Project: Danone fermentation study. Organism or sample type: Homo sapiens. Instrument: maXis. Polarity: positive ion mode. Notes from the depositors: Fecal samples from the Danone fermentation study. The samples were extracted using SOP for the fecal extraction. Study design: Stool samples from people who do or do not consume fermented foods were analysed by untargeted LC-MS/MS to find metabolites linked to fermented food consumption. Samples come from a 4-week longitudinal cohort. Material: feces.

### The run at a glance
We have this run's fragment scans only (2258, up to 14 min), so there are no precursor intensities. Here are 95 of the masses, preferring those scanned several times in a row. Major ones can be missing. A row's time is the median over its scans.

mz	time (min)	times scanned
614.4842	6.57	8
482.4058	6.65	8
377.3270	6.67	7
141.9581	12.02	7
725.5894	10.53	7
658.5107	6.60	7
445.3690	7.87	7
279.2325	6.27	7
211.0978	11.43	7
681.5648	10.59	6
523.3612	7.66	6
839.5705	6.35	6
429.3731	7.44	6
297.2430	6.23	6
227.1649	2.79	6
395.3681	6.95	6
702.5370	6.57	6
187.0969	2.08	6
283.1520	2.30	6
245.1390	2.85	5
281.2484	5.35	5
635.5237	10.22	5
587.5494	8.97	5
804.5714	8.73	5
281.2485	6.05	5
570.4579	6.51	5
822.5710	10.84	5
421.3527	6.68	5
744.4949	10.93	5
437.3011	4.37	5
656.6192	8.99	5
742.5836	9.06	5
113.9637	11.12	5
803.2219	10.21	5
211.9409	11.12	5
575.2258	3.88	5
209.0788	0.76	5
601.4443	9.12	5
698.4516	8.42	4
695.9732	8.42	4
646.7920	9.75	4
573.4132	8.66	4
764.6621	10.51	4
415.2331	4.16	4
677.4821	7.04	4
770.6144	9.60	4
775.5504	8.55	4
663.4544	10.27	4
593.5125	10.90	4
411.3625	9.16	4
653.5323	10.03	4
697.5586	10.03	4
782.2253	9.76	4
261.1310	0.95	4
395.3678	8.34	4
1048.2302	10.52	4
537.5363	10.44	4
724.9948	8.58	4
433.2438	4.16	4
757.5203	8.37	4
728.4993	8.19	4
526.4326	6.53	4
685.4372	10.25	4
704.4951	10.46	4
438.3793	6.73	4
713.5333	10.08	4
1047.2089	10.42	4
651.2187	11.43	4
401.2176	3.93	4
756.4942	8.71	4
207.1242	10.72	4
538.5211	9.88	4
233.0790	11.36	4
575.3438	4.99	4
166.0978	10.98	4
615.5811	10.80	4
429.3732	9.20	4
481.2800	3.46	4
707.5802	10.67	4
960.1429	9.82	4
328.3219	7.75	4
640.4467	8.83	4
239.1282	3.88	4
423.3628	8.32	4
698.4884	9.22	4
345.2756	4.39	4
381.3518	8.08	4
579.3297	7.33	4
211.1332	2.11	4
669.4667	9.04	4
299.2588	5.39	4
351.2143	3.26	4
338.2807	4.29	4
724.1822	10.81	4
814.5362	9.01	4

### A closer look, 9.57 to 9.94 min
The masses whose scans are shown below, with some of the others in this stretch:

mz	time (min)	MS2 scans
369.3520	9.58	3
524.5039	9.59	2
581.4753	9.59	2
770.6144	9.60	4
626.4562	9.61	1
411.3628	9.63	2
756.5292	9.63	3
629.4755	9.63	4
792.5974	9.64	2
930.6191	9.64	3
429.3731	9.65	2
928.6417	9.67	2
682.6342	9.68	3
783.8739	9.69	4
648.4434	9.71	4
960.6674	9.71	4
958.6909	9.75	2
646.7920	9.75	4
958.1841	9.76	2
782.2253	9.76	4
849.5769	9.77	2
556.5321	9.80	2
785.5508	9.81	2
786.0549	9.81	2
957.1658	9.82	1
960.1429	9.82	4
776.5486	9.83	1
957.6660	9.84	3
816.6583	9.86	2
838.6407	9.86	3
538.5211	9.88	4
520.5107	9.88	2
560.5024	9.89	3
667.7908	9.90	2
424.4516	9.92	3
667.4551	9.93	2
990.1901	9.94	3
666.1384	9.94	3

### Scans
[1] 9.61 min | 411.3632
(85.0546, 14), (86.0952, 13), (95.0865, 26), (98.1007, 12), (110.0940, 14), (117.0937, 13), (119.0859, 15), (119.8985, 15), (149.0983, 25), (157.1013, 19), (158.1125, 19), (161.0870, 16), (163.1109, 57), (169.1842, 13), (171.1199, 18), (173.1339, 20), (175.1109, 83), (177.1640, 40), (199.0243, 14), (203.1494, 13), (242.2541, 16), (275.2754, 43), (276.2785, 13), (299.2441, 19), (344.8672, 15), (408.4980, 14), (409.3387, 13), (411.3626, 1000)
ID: Low-mass fragments fit 157.1013 C12H13+, 119.0859 C9H11+, 95.0865 C7H11+. No confident formula. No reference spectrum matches.

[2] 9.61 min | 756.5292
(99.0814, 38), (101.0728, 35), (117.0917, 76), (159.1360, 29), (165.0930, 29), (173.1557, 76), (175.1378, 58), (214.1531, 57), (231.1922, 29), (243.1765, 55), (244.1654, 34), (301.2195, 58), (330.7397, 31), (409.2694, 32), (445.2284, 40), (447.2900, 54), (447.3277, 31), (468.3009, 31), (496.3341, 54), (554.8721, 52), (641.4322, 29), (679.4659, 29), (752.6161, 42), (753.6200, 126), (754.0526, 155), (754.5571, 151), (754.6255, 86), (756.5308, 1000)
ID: Low-mass fragments fit 117.0917 C6H13O2+, 99.0814 C6H11O+. No confident formula. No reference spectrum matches.

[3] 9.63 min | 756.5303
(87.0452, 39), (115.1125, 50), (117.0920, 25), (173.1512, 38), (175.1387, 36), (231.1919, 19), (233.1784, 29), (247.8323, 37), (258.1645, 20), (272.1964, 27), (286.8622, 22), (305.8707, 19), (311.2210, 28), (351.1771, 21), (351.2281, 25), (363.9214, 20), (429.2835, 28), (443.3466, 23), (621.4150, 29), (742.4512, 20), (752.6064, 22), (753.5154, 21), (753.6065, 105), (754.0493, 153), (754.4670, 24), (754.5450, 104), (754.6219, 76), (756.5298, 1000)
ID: Low-mass fragments fit 117.0920 C6H13O2+, 115.1125 C7H15O+. No confident formula. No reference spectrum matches.

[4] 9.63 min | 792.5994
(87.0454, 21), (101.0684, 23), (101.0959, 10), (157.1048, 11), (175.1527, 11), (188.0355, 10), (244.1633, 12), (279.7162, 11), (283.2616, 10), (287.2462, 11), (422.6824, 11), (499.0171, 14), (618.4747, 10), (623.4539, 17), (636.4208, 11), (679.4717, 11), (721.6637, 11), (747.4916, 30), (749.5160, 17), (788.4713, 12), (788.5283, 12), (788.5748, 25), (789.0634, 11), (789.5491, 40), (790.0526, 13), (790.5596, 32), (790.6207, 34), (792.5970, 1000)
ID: Ion formula probably C44H83NNaO9+. This ion alone may not settle the call.

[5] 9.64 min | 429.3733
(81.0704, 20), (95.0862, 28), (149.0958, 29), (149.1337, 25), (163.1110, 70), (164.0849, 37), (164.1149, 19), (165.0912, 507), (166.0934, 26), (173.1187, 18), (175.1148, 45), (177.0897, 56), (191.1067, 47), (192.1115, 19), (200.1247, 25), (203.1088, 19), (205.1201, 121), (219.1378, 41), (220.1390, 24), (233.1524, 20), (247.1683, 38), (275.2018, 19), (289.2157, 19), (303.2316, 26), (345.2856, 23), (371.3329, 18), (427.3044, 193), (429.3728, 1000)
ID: Composition C29H49O2+; not identified further. A better scan would help confirm this.
Peaks: m/z 95.0862 C7H11+; m/z 149.0958 C10H13O+; m/z 149.1337 C11H17+; m/z 165.0912 C10H13O2+; m/z 191.1067 C12H15O2+; m/z 219.1378 C14H19O2+; m/z 303.2316 C20H31O2+ loss of C9H18; m/z 429.3728 precursor

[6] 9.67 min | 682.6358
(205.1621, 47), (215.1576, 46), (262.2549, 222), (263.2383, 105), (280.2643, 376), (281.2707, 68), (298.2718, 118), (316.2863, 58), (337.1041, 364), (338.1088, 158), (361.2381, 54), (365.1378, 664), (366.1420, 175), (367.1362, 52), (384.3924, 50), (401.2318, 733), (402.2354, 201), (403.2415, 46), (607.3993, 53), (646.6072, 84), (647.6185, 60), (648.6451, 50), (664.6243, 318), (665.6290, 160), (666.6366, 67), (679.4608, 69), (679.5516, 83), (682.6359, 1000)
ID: Composition C42H84NO5+; not identified further.

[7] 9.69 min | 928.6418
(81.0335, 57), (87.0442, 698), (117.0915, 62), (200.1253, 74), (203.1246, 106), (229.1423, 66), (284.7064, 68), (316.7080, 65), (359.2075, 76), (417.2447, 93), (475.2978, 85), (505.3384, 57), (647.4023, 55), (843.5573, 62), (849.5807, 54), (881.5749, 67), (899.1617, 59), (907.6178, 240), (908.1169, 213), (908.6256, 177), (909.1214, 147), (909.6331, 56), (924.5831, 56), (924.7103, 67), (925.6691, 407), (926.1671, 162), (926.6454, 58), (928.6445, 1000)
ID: Low-mass fragments fit 117.0915 C6H13O2+, 87.0442 C4H7O2+. No confident formula. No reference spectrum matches.

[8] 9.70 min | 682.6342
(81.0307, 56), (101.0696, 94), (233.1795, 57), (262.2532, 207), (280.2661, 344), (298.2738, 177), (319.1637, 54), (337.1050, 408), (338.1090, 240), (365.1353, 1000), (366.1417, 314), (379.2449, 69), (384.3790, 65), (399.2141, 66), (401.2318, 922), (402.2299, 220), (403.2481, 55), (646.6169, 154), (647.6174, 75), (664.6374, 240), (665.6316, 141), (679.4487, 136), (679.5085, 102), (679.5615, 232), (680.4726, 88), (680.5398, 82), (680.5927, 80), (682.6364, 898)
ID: Composition C42H84NO5+; not identified further. A better scan would help confirm this.

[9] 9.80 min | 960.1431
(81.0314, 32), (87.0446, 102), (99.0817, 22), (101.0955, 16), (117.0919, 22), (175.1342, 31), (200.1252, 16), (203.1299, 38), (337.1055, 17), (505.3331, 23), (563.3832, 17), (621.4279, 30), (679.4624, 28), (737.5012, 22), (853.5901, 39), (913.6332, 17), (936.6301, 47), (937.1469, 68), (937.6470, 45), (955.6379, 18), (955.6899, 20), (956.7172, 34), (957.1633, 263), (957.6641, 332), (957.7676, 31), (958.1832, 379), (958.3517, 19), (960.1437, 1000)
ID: Low-mass fragments fit 117.0919 C6H13O2+, 87.0446 C4H7O2+. No confident formula. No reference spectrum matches.

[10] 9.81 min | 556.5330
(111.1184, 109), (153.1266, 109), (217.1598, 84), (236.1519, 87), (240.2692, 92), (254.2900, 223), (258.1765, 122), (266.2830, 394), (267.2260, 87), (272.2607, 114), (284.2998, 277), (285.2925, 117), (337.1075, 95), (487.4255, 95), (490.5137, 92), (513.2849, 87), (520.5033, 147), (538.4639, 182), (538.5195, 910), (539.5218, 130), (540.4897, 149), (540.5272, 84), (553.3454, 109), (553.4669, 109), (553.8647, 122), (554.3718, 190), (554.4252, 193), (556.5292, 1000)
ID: Ion formula probably C34H70NO4+.

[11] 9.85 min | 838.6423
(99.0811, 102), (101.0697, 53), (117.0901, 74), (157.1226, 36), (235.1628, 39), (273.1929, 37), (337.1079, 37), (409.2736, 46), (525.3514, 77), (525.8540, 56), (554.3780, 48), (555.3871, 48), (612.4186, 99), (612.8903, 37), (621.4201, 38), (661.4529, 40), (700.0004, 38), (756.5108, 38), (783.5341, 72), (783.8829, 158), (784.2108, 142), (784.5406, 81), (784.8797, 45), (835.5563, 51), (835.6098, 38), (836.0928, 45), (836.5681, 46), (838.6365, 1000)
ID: Ion formula probably C46H89NNaO10+. This ion alone may not settle the call.

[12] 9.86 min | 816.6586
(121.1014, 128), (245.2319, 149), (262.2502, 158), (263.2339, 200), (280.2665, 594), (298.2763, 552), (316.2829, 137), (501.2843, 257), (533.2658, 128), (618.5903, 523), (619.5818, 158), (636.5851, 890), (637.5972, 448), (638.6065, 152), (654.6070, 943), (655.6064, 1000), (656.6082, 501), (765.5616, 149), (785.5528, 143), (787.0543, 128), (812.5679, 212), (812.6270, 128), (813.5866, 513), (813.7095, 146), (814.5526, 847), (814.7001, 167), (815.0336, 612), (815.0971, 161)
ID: Probably HexCer 40:1;O4, C46H89NO10, as [M+H]+.

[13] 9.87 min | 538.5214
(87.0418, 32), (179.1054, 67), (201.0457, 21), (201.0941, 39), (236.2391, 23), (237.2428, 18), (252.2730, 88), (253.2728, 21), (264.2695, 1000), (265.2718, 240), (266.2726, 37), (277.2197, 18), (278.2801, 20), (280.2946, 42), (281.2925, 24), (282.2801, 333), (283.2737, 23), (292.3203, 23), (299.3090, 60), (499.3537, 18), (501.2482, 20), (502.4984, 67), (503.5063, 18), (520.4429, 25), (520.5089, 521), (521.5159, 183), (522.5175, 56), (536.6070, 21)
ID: Cer 18:1;O2/16:0, C34H67NO3, [M+H]+; ceramide by its class-specific fragments.
Peaks: m/z 264.2695 C18H34N+; m/z 282.2801 C18H36NO+; m/z 502.4984 C34H64NO+ loss of 2 H2O; m/z 520.5089 C34H66NO2+ loss of H2O

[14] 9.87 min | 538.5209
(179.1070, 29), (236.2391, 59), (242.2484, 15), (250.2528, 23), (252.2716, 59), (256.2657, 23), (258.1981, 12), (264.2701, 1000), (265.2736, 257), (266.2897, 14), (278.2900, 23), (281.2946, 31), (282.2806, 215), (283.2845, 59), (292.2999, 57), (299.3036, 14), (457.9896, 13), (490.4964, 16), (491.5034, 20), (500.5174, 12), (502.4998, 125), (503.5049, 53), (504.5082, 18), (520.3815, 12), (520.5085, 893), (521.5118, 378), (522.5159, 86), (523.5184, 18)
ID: The fragments point to ceramide: Cer 18:1;O2/16:0, C34H67NO3, [M+H]+. Double-bond positions are not determined.
Peaks: m/z 264.2701 C18H34N+; m/z 282.2806 C18H36NO+; m/z 292.2999 C20H38N+; m/z 502.4998 C34H64NO+ loss of 2 H2O; m/z 520.5085 C34H66NO2+ loss of H2O

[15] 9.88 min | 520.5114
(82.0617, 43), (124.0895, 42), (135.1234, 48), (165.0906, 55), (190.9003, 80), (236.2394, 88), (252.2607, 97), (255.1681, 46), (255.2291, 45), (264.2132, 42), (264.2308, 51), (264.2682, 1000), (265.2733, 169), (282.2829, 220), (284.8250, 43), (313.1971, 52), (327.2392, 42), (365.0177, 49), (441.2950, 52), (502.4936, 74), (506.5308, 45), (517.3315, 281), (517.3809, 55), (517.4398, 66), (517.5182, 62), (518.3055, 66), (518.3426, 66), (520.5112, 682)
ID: Appears at about the same time as scan 13, and together they fit one molecule, C34H67NO3, as [M+H]+ there and [M+H-H2O]+ here. That would make the ion C34H66NO2+.
Peaks: m/z 165.0906 C10H13O2+; m/z 264.2682 C18H34N+; m/z 520.5112 precursor

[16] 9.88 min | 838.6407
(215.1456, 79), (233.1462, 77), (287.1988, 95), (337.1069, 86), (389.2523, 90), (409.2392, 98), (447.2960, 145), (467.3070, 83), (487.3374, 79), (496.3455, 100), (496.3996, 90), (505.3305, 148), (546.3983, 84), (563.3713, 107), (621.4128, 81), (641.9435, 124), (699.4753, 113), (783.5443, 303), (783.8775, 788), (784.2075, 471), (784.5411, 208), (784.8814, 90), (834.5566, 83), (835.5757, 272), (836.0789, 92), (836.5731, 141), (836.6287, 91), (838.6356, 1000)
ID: Comes out with scan 12, and together they fit one molecule, C46H89NO10, as [M+H]+ there and [M+Na]+ here. So this ion is probably C46H89NNaO10+.

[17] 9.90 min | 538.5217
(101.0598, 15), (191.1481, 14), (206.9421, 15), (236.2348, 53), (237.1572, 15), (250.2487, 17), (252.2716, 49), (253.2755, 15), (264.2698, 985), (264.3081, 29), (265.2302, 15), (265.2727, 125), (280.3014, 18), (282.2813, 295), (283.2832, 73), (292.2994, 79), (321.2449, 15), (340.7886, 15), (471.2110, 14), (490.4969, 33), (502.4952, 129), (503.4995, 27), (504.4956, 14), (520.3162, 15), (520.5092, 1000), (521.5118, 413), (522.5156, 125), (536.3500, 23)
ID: Cer 18:1;O2/16:0, C34H67NO3, [M+H]+; ceramide by its class-specific fragments. Double-bond positions are not determined.
Peaks: m/z 264.2698 C18H34N+; m/z 292.2994 C20H38N+; m/z 520.5092 C34H66NO2+ loss of H2O

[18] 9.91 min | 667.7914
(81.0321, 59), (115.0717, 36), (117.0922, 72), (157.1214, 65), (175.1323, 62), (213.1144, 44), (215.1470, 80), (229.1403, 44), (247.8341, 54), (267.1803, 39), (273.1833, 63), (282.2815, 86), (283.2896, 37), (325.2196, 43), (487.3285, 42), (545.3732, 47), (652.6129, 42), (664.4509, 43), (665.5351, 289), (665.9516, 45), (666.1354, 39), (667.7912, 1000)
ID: Likely inorganic or metal-containing ion. A better scan would help confirm this.

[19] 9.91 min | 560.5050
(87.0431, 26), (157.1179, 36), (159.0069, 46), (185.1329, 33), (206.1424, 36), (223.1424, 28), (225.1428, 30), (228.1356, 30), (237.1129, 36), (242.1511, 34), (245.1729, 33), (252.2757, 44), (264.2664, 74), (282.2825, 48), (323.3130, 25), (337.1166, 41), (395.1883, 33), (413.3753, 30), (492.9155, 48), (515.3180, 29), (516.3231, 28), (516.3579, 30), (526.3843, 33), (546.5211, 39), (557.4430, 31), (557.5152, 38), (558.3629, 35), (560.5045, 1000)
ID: Appears at about the same time as scan 13, and together they fit one molecule, C34H67NO3, as [M+H]+ there and [M+Na]+ here. From this scan alone: Ion formula probably C36H66NO3+. A better scan would help confirm this.

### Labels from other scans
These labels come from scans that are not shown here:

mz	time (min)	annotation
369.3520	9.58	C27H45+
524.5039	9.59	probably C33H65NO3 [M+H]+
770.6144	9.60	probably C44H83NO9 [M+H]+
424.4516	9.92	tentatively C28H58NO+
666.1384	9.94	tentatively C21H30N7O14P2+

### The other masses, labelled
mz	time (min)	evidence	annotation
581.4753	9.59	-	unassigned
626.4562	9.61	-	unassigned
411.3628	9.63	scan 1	unassigned
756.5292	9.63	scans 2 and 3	unassigned
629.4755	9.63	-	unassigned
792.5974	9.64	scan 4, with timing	probably [M+Na]+ of the molecule that gives 770.6144 (C44H83NO9)
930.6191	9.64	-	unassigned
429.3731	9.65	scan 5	probably C29H49O2+
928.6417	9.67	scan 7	unassigned
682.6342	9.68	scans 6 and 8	probably C42H84NO5+
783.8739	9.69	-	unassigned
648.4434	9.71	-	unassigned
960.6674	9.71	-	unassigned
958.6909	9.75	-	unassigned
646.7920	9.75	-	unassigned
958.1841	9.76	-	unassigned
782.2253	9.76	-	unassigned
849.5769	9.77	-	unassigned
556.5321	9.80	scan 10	tentatively C34H70NO4+
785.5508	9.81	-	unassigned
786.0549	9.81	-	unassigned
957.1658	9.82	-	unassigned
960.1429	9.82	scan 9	unassigned
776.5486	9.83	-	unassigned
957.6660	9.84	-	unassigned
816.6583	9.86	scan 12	likely HexCer 40:1;O4, C46H89NO10 [M+H]+
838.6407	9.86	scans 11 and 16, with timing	probably [M+Na]+ of the molecule that gives 816.6583 (likely HexCer 40:1;O4)
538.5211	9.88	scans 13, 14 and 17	Cer 18:1;O2/16:0, C34H67NO3 [M+H]+
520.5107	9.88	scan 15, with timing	probably [M+H-H2O]+ of the molecule that gives 538.5211 (Cer 18:1;O2/16:0)
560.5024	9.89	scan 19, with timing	tentatively C36H66NO3+, though it may just be [M+Na]+ of the molecule that gives 538.5211 (Cer 18:1;O2/16:0)
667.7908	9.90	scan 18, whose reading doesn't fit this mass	unassigned
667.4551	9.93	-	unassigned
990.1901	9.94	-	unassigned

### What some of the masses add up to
- At 9.60 min, 2 masses probably come from one molecule, C44H83NO9: 770.6144 [M+H]+ and 792.5974 [M+Na]+.
- At 9.86 min, 2 masses probably come from one molecule, likely HexCer 40:1;O4 (C46H89NO10): 816.6583 [M+H]+ and 838.6407 [M+Na]+.
- At 9.88 min, 2 masses probably come from one molecule, Cer 18:1;O2/16:0 (C34H67NO3): 538.5211 [M+H]+ and 520.5107 [M+H-H2O]+.